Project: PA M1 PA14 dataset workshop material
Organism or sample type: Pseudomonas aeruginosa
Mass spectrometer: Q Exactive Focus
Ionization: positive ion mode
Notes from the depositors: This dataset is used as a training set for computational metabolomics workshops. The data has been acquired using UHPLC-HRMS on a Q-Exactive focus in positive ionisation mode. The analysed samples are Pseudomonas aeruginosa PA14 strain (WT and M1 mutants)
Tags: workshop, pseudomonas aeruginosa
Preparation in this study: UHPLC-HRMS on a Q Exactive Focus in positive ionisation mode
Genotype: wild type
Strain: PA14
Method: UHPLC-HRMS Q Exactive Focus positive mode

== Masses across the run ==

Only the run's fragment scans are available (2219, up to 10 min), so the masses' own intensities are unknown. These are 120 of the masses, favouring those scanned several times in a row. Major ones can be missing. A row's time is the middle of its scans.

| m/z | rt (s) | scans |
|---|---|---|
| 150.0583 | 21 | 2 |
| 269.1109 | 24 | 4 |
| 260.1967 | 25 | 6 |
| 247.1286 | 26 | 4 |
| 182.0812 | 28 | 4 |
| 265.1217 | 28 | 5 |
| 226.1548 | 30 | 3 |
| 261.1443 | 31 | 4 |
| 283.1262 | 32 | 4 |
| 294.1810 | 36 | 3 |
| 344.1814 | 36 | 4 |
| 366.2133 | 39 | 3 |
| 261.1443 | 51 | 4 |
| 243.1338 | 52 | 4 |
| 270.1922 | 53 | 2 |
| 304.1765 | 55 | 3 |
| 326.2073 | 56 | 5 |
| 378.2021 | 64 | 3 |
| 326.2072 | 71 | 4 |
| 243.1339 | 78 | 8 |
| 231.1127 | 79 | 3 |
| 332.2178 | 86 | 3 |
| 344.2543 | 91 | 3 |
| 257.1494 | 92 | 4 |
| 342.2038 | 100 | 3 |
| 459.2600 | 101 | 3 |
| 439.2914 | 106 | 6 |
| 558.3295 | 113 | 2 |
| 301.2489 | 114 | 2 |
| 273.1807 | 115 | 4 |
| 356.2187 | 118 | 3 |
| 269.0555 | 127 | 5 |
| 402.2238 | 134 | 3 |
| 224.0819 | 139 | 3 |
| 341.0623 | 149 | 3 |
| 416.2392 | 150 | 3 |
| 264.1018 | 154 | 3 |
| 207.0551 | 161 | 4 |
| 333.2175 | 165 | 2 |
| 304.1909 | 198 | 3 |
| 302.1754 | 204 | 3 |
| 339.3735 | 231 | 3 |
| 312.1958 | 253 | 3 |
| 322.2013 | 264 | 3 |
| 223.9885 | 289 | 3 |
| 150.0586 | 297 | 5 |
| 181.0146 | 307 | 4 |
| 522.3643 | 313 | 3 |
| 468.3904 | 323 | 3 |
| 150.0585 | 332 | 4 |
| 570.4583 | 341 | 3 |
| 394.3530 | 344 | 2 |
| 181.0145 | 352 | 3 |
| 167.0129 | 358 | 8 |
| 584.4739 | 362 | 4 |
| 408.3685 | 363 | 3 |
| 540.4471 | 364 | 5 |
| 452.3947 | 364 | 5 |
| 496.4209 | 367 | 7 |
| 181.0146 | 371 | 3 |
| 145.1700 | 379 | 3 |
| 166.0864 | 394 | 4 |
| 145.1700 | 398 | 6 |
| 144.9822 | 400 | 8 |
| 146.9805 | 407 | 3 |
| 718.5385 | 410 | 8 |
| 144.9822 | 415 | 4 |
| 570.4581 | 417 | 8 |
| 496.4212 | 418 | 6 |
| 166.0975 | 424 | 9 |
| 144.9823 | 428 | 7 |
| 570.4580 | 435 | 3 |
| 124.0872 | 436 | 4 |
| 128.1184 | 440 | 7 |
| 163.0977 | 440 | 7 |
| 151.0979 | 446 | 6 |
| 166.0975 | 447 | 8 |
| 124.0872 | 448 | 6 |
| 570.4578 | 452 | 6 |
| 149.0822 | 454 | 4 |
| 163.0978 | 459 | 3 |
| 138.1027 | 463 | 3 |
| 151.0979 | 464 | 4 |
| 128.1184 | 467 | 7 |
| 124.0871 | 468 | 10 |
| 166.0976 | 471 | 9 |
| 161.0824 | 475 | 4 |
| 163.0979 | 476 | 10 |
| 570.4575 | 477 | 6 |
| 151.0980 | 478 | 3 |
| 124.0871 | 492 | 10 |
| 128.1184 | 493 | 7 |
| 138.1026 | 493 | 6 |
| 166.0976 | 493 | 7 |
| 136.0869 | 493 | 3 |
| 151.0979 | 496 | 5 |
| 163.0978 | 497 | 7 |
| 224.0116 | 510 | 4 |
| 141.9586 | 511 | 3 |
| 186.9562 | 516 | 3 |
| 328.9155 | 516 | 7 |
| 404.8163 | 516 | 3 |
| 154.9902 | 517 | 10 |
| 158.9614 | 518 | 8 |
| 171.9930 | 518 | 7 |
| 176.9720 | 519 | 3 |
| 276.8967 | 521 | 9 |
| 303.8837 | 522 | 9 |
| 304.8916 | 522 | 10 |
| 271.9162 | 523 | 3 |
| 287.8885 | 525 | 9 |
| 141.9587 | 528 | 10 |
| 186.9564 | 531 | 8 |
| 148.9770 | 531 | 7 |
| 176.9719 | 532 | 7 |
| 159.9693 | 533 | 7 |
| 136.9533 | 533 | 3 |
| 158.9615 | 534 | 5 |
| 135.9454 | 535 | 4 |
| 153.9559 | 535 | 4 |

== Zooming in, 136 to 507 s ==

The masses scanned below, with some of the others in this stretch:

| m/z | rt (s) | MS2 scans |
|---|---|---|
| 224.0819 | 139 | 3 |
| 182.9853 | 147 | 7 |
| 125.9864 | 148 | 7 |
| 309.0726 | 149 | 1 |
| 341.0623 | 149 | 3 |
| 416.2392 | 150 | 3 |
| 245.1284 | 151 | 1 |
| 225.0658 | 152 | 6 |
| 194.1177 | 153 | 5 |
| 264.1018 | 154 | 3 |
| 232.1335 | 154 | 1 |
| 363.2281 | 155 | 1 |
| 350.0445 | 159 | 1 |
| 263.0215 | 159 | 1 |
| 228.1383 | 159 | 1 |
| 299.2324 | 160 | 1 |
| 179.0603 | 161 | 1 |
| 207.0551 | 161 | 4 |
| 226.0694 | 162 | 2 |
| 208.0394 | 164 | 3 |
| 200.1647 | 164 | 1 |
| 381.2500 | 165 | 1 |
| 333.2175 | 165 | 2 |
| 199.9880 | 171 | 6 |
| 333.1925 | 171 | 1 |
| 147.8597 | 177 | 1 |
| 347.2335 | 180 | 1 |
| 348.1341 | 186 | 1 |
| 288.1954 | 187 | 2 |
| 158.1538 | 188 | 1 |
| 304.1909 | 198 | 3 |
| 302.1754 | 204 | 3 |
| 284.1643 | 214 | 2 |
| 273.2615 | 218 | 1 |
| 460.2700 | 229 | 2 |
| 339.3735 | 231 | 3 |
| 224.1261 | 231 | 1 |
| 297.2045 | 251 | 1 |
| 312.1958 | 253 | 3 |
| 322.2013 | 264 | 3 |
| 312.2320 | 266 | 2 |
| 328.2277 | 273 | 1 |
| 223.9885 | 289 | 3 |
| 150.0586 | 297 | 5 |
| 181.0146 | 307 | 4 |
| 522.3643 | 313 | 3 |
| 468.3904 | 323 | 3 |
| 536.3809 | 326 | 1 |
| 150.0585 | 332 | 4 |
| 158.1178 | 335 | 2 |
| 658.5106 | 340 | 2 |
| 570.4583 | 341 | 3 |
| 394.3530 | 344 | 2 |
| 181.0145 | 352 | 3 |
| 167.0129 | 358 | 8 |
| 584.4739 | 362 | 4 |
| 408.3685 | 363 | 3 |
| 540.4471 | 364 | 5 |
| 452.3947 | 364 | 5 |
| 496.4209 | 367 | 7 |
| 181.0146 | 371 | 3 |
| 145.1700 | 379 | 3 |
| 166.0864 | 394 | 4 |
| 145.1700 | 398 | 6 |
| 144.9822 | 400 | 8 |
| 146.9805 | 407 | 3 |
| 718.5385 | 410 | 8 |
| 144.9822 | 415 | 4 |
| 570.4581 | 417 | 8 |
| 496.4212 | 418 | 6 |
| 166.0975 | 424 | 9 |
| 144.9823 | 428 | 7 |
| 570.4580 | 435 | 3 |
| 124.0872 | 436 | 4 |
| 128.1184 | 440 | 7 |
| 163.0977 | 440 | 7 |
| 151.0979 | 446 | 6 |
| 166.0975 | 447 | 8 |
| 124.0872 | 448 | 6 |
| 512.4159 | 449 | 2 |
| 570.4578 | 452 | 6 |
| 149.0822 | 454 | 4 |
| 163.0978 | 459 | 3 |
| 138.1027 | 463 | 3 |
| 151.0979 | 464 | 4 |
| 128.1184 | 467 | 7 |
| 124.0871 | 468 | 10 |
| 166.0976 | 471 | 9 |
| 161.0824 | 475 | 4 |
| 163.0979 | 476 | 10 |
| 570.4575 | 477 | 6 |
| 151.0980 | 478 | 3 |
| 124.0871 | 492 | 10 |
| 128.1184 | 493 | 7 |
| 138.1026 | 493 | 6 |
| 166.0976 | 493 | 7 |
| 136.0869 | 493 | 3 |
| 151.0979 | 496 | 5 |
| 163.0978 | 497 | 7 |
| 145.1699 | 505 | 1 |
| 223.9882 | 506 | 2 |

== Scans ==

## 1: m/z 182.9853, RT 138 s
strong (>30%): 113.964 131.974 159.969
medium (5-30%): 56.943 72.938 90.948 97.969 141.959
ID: Likely inorganic or metal-containing ion.

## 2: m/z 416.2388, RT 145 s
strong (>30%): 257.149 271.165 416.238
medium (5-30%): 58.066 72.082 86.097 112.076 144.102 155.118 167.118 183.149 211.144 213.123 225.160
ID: C19H34N3O7+; most likely C19H33N3O7 as [M+H]+. No structure assigned. Likely class: Carboxylic acids and derivatives.
Assigned peaks: 416.238 = C19H34N3O7+ precursor; 271.165 = C13H23N2O4+; 257.149 = C12H21N2O4+; 225.160 = C12H21N2O2+; 213.123 = C10H17N2O3+; 211.144 = C11H19N2O2+; 183.149 = C10H19N2O+; 167.118 = C9H15N2O+; 155.118 = C8H15N2O+; 144.102 = C7H14NO2+; 112.076 = C6H10NO+; 86.097 = C5H12N+; 72.082 = C4H10N+; 58.066 = C3H8N+

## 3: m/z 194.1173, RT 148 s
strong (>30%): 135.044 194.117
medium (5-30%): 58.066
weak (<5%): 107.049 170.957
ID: Tentatively (4-carboxyphenyl)methyl-trimethylazanium, C[N+](C)(C)Cc1ccc(C(=O)O)cc1 (C11H16NO2, [M]+).
Candidates for C11H16NO2 [M]+, with the chance of each: (4-carboxyphenyl)methyl-trimethylazanium, C[N+](C)(C)Cc1ccc(C(=O)O)cc1: 58%; (3-carboxyphenyl)methyl-trimethylazanium, C[N+](C)(C)Cc1cccc(C(=O)O)c1: 6%; none of these: 36%
Assigned peaks: 194.117 = C11H16NO2+ precursor; 135.044 = C8H7O2+; 107.049 = C7H7O+; 58.066 = C3H8N+

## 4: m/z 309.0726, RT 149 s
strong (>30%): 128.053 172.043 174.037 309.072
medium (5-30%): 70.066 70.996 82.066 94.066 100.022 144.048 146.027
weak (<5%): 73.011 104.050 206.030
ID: Tentatively CN1C(C(=O)O)CSC1C1CSC(c2ccccc2)=N1 (C14H16N2O2S2, [M+H]+). Likely class: Carboxylic acids and derivatives.
Candidates for C14H16N2O2S2 [M+H]+, with the chance of each: CN1C(C(=O)O)CSC1C1CSC(c2ccccc2)=N1: 60%; none of these: 40%
Assigned peaks: 309.072 = C14H17N2O2S2+ precursor; 206.030 = C7H12NO2S2+; 174.037 = C10H8NS+; 172.043 = C7H10NO2S+; 146.027 = C5H8NO2S+; 144.048 = C6H10NOS+; 128.053 = C6H10NS+; 104.050 = C7H6N+; 100.022 = C4H6NS+; 94.066 = C6H8N+; 82.066 = C5H8N+; 73.011 = C3H5S+; 70.996 = C3H3S+; 70.066 = C4H8N+

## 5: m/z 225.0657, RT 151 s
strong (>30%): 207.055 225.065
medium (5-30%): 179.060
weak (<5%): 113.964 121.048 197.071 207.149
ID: Likely phenazine-1-carboxylic acid, O=C(O)c1cccc2nc3ccccc3nc12 (C13H8N2O2, [M+H]+). Likely class: Diazanaphthalenes.
Candidates for C13H8N2O2 [M+H]+, with the chance of each: phenazine-1-carboxylic acid, O=C(O)c1cccc2nc3ccccc3nc12: 89%; none of these: 11%
Assigned peaks: 225.065 = C13H9N2O2+ precursor; 207.055 = C13H7N2O+; 179.060 = C12H7N2+

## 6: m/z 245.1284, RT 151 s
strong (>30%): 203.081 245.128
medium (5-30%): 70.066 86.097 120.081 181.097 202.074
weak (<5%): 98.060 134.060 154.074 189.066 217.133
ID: [M+H]+ of C14H16N2O2; a weak lead is cyclo(L-Phe-D-Pro), O=C1NC(Cc2ccccc2)C(=O)N2CCCC12 or something close to it.
Assigned peaks: 245.128 = C14H17N2O2+ precursor; 217.133 = C13H17N2O+; 203.081 = C11H11N2O2+; 202.074 = C11H10N2O2+•; 189.066 = C10H9N2O2+; 181.097 = C9H13N2O2+; 134.060 = C8H8NO+; 120.081 = C8H10N+; 98.060 = C5H8NO+; 86.097 = C5H12N+; 70.066 = C4H8N+

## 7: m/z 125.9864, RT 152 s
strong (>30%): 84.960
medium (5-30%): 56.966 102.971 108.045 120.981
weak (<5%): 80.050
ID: Likely calcium adduct ion: CaC3H4NO2+.

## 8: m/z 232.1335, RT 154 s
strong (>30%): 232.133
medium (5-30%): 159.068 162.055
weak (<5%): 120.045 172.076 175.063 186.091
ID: Tentatively 1-hydroxy-2-pentylquinolin-4-one, CCCCCc1cc(=O)c2ccccc2n1O (C14H17NO2, [M+H]+).
Candidates for C14H17NO2 [M+H]+, with the chance of each: 1-hydroxy-2-pentylquinolin-4-one, CCCCCc1cc(=O)c2ccccc2n1O: 51%; none of these: 49%
Assigned peaks: 232.133 = C14H18NO2+ precursor; 186.091 = C12H12NO+; 172.076 = C11H10NO+; 162.055 = C9H8NO2+; 159.068 = C10H9NO+•; 120.045 = C7H6NO+

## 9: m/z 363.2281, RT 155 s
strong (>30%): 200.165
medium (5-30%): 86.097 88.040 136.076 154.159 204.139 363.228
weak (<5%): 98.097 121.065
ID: Tentative composition C20H31N2O4+.
Assigned peaks: 363.228 = C20H31N2O4+ precursor; 204.139 = C13H18NO+; 200.165 = C11H22NO2+; 154.159 = C10H20N+; 136.076 = C8H10NO+; 88.040 = C3H6NO2+; 86.097 = C5H12N+

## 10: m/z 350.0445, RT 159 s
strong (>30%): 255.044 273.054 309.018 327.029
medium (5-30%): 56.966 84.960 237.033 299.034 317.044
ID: Likely iron adduct ion: FeC15H18O6+.

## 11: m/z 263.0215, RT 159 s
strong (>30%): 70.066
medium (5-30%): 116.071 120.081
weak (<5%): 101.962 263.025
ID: Composition C13H8KN2O2+; not identified further. This ion alone may not settle the call.

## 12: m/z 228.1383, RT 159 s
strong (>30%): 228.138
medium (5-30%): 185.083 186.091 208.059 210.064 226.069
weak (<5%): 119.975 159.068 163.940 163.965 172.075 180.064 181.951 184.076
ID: Precursor loses C3H6 to 186.091, C4H8 to 172.075. Small ions: 172.075 C11H10NO+.

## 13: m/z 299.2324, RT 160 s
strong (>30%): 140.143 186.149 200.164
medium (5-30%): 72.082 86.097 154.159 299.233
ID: Tentative composition C16H31N2O3+. The call may need more than this one scan.
Assigned peaks: 299.233 = C16H31N2O3+ precursor; 200.164 = C11H22NO2+; 186.149 = C10H20NO2+; 154.159 = C10H20N+; 140.143 = C9H18N+; 86.097 = C5H12N+; 72.082 = C4H10N+

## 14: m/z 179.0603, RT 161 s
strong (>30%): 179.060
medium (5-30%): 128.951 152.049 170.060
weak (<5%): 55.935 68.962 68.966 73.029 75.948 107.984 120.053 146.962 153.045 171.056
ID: Composition C12H7N2+; not identified further. May be an in-source fragment.

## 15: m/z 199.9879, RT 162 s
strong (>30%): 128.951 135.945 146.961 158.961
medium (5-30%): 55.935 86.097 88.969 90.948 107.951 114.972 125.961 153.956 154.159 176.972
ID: Likely inorganic or metal-containing ion.

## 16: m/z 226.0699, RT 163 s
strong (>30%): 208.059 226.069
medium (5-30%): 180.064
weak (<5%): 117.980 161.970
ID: Tentative composition C13H9N2O2+. What was isolated is the M+1 isotope of that ion.

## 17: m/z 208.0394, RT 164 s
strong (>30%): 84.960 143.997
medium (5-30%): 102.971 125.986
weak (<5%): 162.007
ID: Likely calcium adduct ion: CaC7H10N3O2+.

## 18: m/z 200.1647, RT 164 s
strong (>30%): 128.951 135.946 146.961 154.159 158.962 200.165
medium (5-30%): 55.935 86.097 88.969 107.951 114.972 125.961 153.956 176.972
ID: Tentative composition C11H22NO2+. Much of the strong signal is not assigned to this ion.

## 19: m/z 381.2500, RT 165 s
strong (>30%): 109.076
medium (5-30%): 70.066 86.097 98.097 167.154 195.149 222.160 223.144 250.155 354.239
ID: C19H33N4O4+; most likely C19H32N4O4 as [M+H]+. No structure assigned. Likely class: Carboxylic acids and derivatives.
Assigned peaks: 354.239 = C18H32N3O4+; 250.155 = C13H20N3O2+; 223.144 = C12H19N2O2+; 222.160 = C12H20N3O+; 195.149 = C11H19N2O+; 167.154 = C10H19N2+; 109.076 = C6H9N2+; 98.097 = C6H12N+; 86.097 = C5H12N+; 70.066 = C4H8N+

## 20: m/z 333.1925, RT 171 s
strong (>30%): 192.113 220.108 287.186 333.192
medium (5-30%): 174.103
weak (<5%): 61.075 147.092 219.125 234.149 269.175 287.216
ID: C17H25N4O3+; most likely C17H24N4O3 as [M+H]+. No structure assigned.
Assigned peaks: 333.192 = C17H25N4O3+ precursor; 287.186 = C16H23N4O+; 269.175 = C16H21N4+; 234.149 = C14H20NO2+; 220.108 = C11H14N3O2+; 219.125 = C11H15N4O+; 192.113 = C10H14N3O+; 174.103 = C10H12N3+; 147.092 = C9H11N2+

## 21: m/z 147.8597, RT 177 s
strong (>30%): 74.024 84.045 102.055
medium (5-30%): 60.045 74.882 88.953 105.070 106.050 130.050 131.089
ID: Not annotated.

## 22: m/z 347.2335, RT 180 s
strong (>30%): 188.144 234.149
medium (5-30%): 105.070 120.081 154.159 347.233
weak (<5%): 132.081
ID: C20H31N2O3+; most likely C20H30N2O3 as [M+H]+. No structure assigned. Likely class: Carboxylic acids and derivatives.
Candidates for C20H30N2O3 [M+H]+, with the chance of each: CC(C)CC(NC(Cc1ccccc1)C(=O)N1CCCCC1)C(=O)O (in silico): 11%; none of these: 89%
Assigned peaks: 347.233 = C20H31N2O3+ precursor; 234.149 = C14H20NO2+; 188.144 = C13H18N+; 154.159 = C10H20N+; 132.081 = C9H10N+; 120.081 = C8H10N+; 105.070 = C8H9+

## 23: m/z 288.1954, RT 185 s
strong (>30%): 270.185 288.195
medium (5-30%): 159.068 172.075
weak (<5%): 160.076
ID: Composition C18H26NO2+; not identified further. Likely class: Quinolines and derivatives.
Assigned peaks: 288.195 = C18H26NO2+ precursor; 270.185 = C18H24NO+; 172.075 = C11H10NO+; 159.068 = C10H9NO+•

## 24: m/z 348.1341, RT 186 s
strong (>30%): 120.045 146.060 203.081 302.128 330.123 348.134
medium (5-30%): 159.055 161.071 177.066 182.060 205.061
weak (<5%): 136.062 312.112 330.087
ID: Composition C20H18N3O3+; not identified further.
Assigned peaks: 348.134 = C20H18N3O3+ precursor; 330.123 = C20H16N3O2+; 302.128 = C19H16N3O+; 205.061 = C10H9N2O3+; 203.081 = C11H11N2O2+; 182.060 = C12H8NO+; 177.066 = C9H9N2O2+; 161.071 = C9H9N2O+; 159.055 = C9H7N2O+; 146.060 = C9H8NO+; 120.045 = C7H6NO+

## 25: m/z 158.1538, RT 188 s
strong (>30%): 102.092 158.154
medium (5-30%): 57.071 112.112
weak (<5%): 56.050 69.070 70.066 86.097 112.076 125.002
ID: C9H20NO+; most likely C9H19NO as [M+H]+. No structure assigned.
Candidates for C9H19NO [M+H]+, with the chance of each: N,N-dibutylformamide, CCCCN(C=O)CCCC: 12%; N-(2-methylpropyl)pentanamide, CCCCC(=O)NCC(C)C: 4%; none of these: 84%
Assigned peaks: 158.154 = C9H20NO+ precursor; 112.112 = C7H14N+; 102.092 = C5H12NO+; 86.097 = C5H12N+; 70.066 = C4H8N+; 69.070 = C5H9+; 57.071 = C4H9+; 56.050 = C3H6N+

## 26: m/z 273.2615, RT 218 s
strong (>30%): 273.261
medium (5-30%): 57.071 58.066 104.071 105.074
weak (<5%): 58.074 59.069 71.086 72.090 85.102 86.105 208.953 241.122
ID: [M+H]+ of C16H33NO2; probably 2-(Dodecyldimethylammonio)acetate, CCCCCCCCCCCC[N+](C)(C)CC(=O)[O-] or a near isomer. Likely class: Carboxylic acids and derivatives. What was isolated is the M+1 isotope of that ion.

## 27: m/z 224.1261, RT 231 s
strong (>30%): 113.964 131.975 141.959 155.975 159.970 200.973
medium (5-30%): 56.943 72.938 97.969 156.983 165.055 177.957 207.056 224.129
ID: Likely inorganic or metal-containing ion.

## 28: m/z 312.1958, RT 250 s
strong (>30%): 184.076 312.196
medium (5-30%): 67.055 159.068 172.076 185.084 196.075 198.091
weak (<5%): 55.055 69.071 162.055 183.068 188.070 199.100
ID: Ranked ion formulas (unconfirmed): C20H26NO2+, score 0.90. The first would be C20H25NO2 as [M+H]+. Under C20H26NO2+: fragment formulas: 198.091 C13H12NO+, 196.075 C13H10NO+, 188.070 C11H10NO2+, 184.076 C12H10NO+, 172.076 C11H10NO+, 162.055 C9H8NO2+, 69.071 C5H9+, 67.055 C5H7+, 55.055 C4H7+. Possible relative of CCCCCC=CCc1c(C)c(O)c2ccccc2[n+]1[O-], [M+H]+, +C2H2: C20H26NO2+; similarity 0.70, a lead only.

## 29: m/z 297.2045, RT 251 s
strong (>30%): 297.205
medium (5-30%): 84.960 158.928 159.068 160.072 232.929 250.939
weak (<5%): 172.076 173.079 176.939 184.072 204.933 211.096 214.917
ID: Likely inorganic or metal-containing ion.

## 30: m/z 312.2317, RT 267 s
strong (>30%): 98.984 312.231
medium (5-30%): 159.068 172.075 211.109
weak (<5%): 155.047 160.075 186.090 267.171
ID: Composition C21H30NO+; not identified further. A better scan would help confirm this.

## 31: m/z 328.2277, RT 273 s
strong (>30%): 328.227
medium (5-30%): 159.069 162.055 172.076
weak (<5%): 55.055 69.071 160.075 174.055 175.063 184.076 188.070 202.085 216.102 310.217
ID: C21H30NO2+; most likely C21H29NO2 as [M+H]+. No structure assigned. Likely class: Quinolines and derivatives.
Candidates for C21H29NO2 [M+H]+, with the chance of each: CCCCCCCCCCC=Cc1cc(=O)c2ccccc2n1O (in silico): 6%; 1-hydroxy-3-methyl-2-[(E)-undec-2-enyl]quinolin-4-one, CCCCCCCCC=CCc1c(C)c(=O)c2ccccc2n1O: 5%; none of these: 89%
Assigned peaks: 328.227 = C21H30NO2+ precursor; 310.217 = C21H28NO+; 216.102 = C13H14NO2+; 188.070 = C11H10NO2+; 184.076 = C12H10NO+; 175.063 = C10H9NO2+•; 174.055 = C10H8NO2+; 172.076 = C11H10NO+; 162.055 = C9H8NO2+; 160.075 = C10H10NO+; 159.069 = C10H9NO+•; 69.071 = C5H9+; 55.055 = C4H7+

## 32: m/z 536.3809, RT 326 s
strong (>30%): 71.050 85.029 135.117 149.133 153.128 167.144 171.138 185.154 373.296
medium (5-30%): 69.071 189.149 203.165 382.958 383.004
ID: Small ions: 171.138 C10H19O2+, 167.144 C11H19O+, 153.128 C10H17O+, 149.133 C11H17+, 135.117 C10H15+.

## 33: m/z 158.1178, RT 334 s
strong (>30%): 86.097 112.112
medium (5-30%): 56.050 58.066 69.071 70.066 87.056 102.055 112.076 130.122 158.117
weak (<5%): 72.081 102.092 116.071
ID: C8H16NO2+; most likely C8H15NO2 as [M+H]+. No structure assigned. Likely class: Carboxylic acids and derivatives.
Candidates for C8H15NO2 [M+H]+, with the chance of each: 2-(ethenylamino)-4-methylpentanoic acid, C=CNC(CC(C)C)C(=O)O: 13%; 2-methyl-4-(2-methylpropyl)-1,3-oxazolidin-5-one, CC(C)CC1NC(C)OC1=O: 4%; none of these: 83%
Assigned peaks: 158.117 = C8H16NO2+ precursor; 130.122 = C7H16NO+; 112.112 = C7H14N+; 112.076 = C6H10NO+; 102.092 = C5H12NO+; 102.055 = C4H8NO2+; 86.097 = C5H12N+; 72.081 = C4H10N+; 70.066 = C4H8N+; 69.071 = C5H9+; 58.066 = C3H8N+; 56.050 = C3H6N+

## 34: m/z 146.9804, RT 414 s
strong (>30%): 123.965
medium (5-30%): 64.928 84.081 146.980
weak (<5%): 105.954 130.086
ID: Likely inorganic or metal-containing ion.

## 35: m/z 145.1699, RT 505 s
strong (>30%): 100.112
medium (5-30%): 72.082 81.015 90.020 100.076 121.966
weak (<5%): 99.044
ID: Tentative composition C8H21N2+. The call may need more than this one scan.
Assigned peaks: 100.112 = C6H14N+; 72.082 = C4H10N+

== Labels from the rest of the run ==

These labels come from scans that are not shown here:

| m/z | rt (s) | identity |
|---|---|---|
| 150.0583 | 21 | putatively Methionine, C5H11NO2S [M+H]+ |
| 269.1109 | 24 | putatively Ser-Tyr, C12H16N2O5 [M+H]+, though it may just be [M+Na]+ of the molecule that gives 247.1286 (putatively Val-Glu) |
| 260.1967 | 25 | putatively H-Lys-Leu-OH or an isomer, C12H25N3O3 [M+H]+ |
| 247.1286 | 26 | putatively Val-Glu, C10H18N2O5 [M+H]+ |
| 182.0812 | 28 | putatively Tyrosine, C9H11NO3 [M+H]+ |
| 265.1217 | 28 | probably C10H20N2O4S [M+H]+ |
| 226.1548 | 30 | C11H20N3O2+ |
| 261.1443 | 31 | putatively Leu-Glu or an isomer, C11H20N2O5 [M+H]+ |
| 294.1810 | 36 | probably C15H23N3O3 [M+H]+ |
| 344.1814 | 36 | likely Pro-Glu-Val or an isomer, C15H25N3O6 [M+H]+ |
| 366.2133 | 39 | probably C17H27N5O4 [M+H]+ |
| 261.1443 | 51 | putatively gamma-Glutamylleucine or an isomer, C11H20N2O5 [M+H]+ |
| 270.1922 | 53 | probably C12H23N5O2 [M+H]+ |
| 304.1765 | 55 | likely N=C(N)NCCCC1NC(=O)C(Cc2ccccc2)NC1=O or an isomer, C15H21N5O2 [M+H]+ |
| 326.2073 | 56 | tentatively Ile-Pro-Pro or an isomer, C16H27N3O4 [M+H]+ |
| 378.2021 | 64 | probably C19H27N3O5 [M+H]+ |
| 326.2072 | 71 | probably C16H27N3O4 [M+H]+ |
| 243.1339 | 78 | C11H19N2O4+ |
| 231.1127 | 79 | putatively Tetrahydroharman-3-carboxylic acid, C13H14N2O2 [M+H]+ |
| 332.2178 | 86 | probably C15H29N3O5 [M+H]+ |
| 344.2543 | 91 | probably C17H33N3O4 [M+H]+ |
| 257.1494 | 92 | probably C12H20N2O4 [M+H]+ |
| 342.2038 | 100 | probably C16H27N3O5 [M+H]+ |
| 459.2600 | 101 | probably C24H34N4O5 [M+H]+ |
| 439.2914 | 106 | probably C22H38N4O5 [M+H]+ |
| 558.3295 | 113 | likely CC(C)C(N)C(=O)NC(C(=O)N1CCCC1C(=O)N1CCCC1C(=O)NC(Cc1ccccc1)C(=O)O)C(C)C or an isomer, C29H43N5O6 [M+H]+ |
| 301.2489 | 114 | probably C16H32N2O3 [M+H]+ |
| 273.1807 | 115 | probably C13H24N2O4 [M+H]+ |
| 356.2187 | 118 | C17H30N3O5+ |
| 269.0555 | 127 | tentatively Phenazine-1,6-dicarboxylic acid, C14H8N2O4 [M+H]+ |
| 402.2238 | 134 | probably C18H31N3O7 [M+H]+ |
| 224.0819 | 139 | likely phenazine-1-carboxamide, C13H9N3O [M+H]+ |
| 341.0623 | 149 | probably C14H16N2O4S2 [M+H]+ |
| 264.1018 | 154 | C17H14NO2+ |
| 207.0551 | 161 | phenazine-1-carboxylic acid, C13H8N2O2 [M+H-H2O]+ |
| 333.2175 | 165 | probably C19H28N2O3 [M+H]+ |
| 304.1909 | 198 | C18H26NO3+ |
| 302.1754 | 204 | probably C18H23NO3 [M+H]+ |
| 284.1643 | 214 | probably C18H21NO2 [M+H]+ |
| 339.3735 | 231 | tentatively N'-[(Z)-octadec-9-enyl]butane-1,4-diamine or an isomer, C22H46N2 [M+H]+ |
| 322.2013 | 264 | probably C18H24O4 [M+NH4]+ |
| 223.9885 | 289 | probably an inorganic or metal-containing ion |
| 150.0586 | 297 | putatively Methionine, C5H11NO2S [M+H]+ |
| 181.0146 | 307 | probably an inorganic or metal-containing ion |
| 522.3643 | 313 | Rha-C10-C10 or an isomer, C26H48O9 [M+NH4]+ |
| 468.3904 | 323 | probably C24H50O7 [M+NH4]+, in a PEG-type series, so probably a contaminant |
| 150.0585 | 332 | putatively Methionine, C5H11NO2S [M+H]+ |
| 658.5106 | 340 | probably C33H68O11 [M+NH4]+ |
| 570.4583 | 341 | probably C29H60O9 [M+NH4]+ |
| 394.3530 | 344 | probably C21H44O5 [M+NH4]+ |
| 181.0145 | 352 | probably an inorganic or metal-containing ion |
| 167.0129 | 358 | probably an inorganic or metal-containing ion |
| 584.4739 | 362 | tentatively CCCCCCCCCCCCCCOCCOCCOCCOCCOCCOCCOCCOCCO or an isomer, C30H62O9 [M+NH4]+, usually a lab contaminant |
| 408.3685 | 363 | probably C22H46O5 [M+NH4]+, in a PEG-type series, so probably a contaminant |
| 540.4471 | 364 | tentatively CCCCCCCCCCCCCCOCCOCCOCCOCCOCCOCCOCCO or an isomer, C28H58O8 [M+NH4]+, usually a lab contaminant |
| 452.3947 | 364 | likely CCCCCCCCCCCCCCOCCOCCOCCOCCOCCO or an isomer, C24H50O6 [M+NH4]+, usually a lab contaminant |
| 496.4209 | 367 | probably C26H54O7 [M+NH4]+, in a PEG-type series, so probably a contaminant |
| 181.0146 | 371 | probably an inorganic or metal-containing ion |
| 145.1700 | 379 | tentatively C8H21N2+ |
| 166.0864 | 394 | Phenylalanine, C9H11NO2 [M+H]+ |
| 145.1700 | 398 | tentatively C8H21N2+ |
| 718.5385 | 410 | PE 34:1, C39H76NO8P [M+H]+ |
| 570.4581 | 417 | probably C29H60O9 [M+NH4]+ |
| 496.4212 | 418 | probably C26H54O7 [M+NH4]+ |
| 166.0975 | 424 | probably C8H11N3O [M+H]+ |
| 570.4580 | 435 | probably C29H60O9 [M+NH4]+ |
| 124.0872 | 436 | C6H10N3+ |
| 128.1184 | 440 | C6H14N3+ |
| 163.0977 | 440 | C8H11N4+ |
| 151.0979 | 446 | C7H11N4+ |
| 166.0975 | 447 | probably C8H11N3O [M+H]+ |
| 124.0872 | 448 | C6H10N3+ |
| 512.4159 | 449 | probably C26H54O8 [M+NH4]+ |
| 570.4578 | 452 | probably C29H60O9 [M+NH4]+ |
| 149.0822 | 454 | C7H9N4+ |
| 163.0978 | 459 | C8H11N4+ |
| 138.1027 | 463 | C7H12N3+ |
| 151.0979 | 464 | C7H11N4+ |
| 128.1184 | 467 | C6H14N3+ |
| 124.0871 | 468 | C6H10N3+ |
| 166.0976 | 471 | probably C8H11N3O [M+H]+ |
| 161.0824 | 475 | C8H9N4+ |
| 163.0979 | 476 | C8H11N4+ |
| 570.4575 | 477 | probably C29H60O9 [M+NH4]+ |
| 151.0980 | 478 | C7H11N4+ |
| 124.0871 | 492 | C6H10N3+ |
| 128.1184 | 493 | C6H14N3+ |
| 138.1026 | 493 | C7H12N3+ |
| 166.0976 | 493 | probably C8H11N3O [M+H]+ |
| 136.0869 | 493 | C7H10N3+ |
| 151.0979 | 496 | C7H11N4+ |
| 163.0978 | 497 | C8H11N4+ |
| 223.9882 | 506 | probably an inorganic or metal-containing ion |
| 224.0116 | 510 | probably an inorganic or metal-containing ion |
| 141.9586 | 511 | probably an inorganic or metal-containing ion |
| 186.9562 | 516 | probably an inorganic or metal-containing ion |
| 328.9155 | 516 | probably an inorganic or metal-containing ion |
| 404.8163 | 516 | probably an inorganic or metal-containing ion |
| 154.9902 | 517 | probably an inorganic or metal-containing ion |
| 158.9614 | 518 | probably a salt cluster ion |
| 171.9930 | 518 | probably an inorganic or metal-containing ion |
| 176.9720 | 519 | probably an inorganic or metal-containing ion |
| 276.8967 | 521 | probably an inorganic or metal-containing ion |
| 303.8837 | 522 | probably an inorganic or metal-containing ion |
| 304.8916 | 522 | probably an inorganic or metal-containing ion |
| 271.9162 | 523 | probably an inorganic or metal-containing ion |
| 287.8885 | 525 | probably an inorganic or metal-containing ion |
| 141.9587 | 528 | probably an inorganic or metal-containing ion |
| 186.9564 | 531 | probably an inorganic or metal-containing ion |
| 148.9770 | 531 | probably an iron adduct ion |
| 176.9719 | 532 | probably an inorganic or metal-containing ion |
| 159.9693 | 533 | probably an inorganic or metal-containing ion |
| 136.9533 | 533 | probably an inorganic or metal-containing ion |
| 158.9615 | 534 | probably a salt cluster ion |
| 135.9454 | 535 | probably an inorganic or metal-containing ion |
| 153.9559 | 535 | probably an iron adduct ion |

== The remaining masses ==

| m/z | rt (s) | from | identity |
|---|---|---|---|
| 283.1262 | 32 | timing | probably [M+Na]+ of the molecule that gives 261.1443 (putatively Leu-Glu or an isomer) |
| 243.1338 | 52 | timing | probably [M+H-H2O]+ of the molecule that gives 261.1443 (putatively gamma-Glutamylleucine or an isomer) |
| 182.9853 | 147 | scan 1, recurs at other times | probably an inorganic or metal-containing ion (perhaps background, or a peak's tail) |
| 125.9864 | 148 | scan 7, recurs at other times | probably a calcium adduct ion (perhaps background, or a peak's tail) |
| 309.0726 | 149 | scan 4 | tentatively CN1C(C(=O)O)CSC1C1CSC(c2ccccc2)=N1, C14H16N2O2S2 [M+H]+ |
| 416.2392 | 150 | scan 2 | probably C19H33N3O7 [M+H]+ |
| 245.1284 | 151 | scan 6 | tentatively cyclo(L-Phe-D-Pro) or an isomer, C14H16N2O2 [M+H]+ |
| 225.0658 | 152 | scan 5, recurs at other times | likely phenazine-1-carboxylic acid, C13H8N2O2 [M+H]+ (perhaps background, or a peak's tail) |
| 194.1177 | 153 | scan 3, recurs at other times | tentatively (4-carboxyphenyl)methyl-trimethylazanium, C11H16NO2 [M]+, usually a lab contaminant (perhaps background, or a peak's tail) |
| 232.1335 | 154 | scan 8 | tentatively 1-hydroxy-2-pentylquinolin-4-one, C14H17NO2 [M+H]+ |
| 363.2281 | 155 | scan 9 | tentatively C20H31N2O4+ |
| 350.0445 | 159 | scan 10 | probably an iron adduct ion |
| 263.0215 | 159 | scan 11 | probably C13H8KN2O2+ |
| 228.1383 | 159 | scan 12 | no label |
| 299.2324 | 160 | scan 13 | tentatively C16H31N2O3+ |
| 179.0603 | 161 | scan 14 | probably C12H7N2+ |
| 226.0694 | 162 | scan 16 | perhaps an isotope peak of C13H9N2O2+ |
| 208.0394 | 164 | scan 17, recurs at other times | probably a calcium adduct ion (perhaps background, or a peak's tail) |
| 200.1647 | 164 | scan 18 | tentatively C11H22NO2+ (the spectrum may be mixed) |
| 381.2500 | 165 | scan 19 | probably C19H32N4O4 [M+H]+ |
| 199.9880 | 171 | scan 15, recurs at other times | probably an inorganic or metal-containing ion (perhaps background, or a peak's tail) |
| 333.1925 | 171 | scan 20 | probably C17H24N4O3 [M+H]+ |
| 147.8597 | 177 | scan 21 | no label |
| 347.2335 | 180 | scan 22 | probably C20H30N2O3 [M+H]+ |
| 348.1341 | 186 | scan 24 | C20H18N3O3+ |
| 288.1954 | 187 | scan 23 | C18H26NO2+ |
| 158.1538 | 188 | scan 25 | probably C9H19NO [M+H]+ |
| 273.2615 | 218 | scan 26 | perhaps an isotope peak of C16H34NO2+ |
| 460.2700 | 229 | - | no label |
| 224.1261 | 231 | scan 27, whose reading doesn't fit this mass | no label |
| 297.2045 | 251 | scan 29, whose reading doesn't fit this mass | no label |
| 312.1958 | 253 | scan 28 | no label |
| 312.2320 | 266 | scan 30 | probably C21H30NO+ |
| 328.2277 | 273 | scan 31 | probably C21H29NO2 [M+H]+ |
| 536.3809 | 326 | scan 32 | no label |
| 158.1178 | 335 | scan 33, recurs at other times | probably C8H15NO2 [M+H]+ (perhaps background, or a peak's tail) |
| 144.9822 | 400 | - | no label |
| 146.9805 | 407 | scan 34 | probably an inorganic or metal-containing ion |
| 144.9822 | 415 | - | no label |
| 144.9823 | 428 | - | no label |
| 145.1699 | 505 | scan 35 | tentatively C8H21N2+ |

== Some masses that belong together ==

- At 31 s, 2 masses probably come from one molecule, putatively Leu-Glu or an isomer (C11H20N2O5): 261.1443 [M+H]+ and 283.1262 [M+Na]+.
- At 51 s, 2 masses probably come from one molecule, putatively gamma-Glutamylleucine or an isomer (C11H20N2O5): 261.1443 [M+H]+ and 243.1338 [M+H-H2O]+.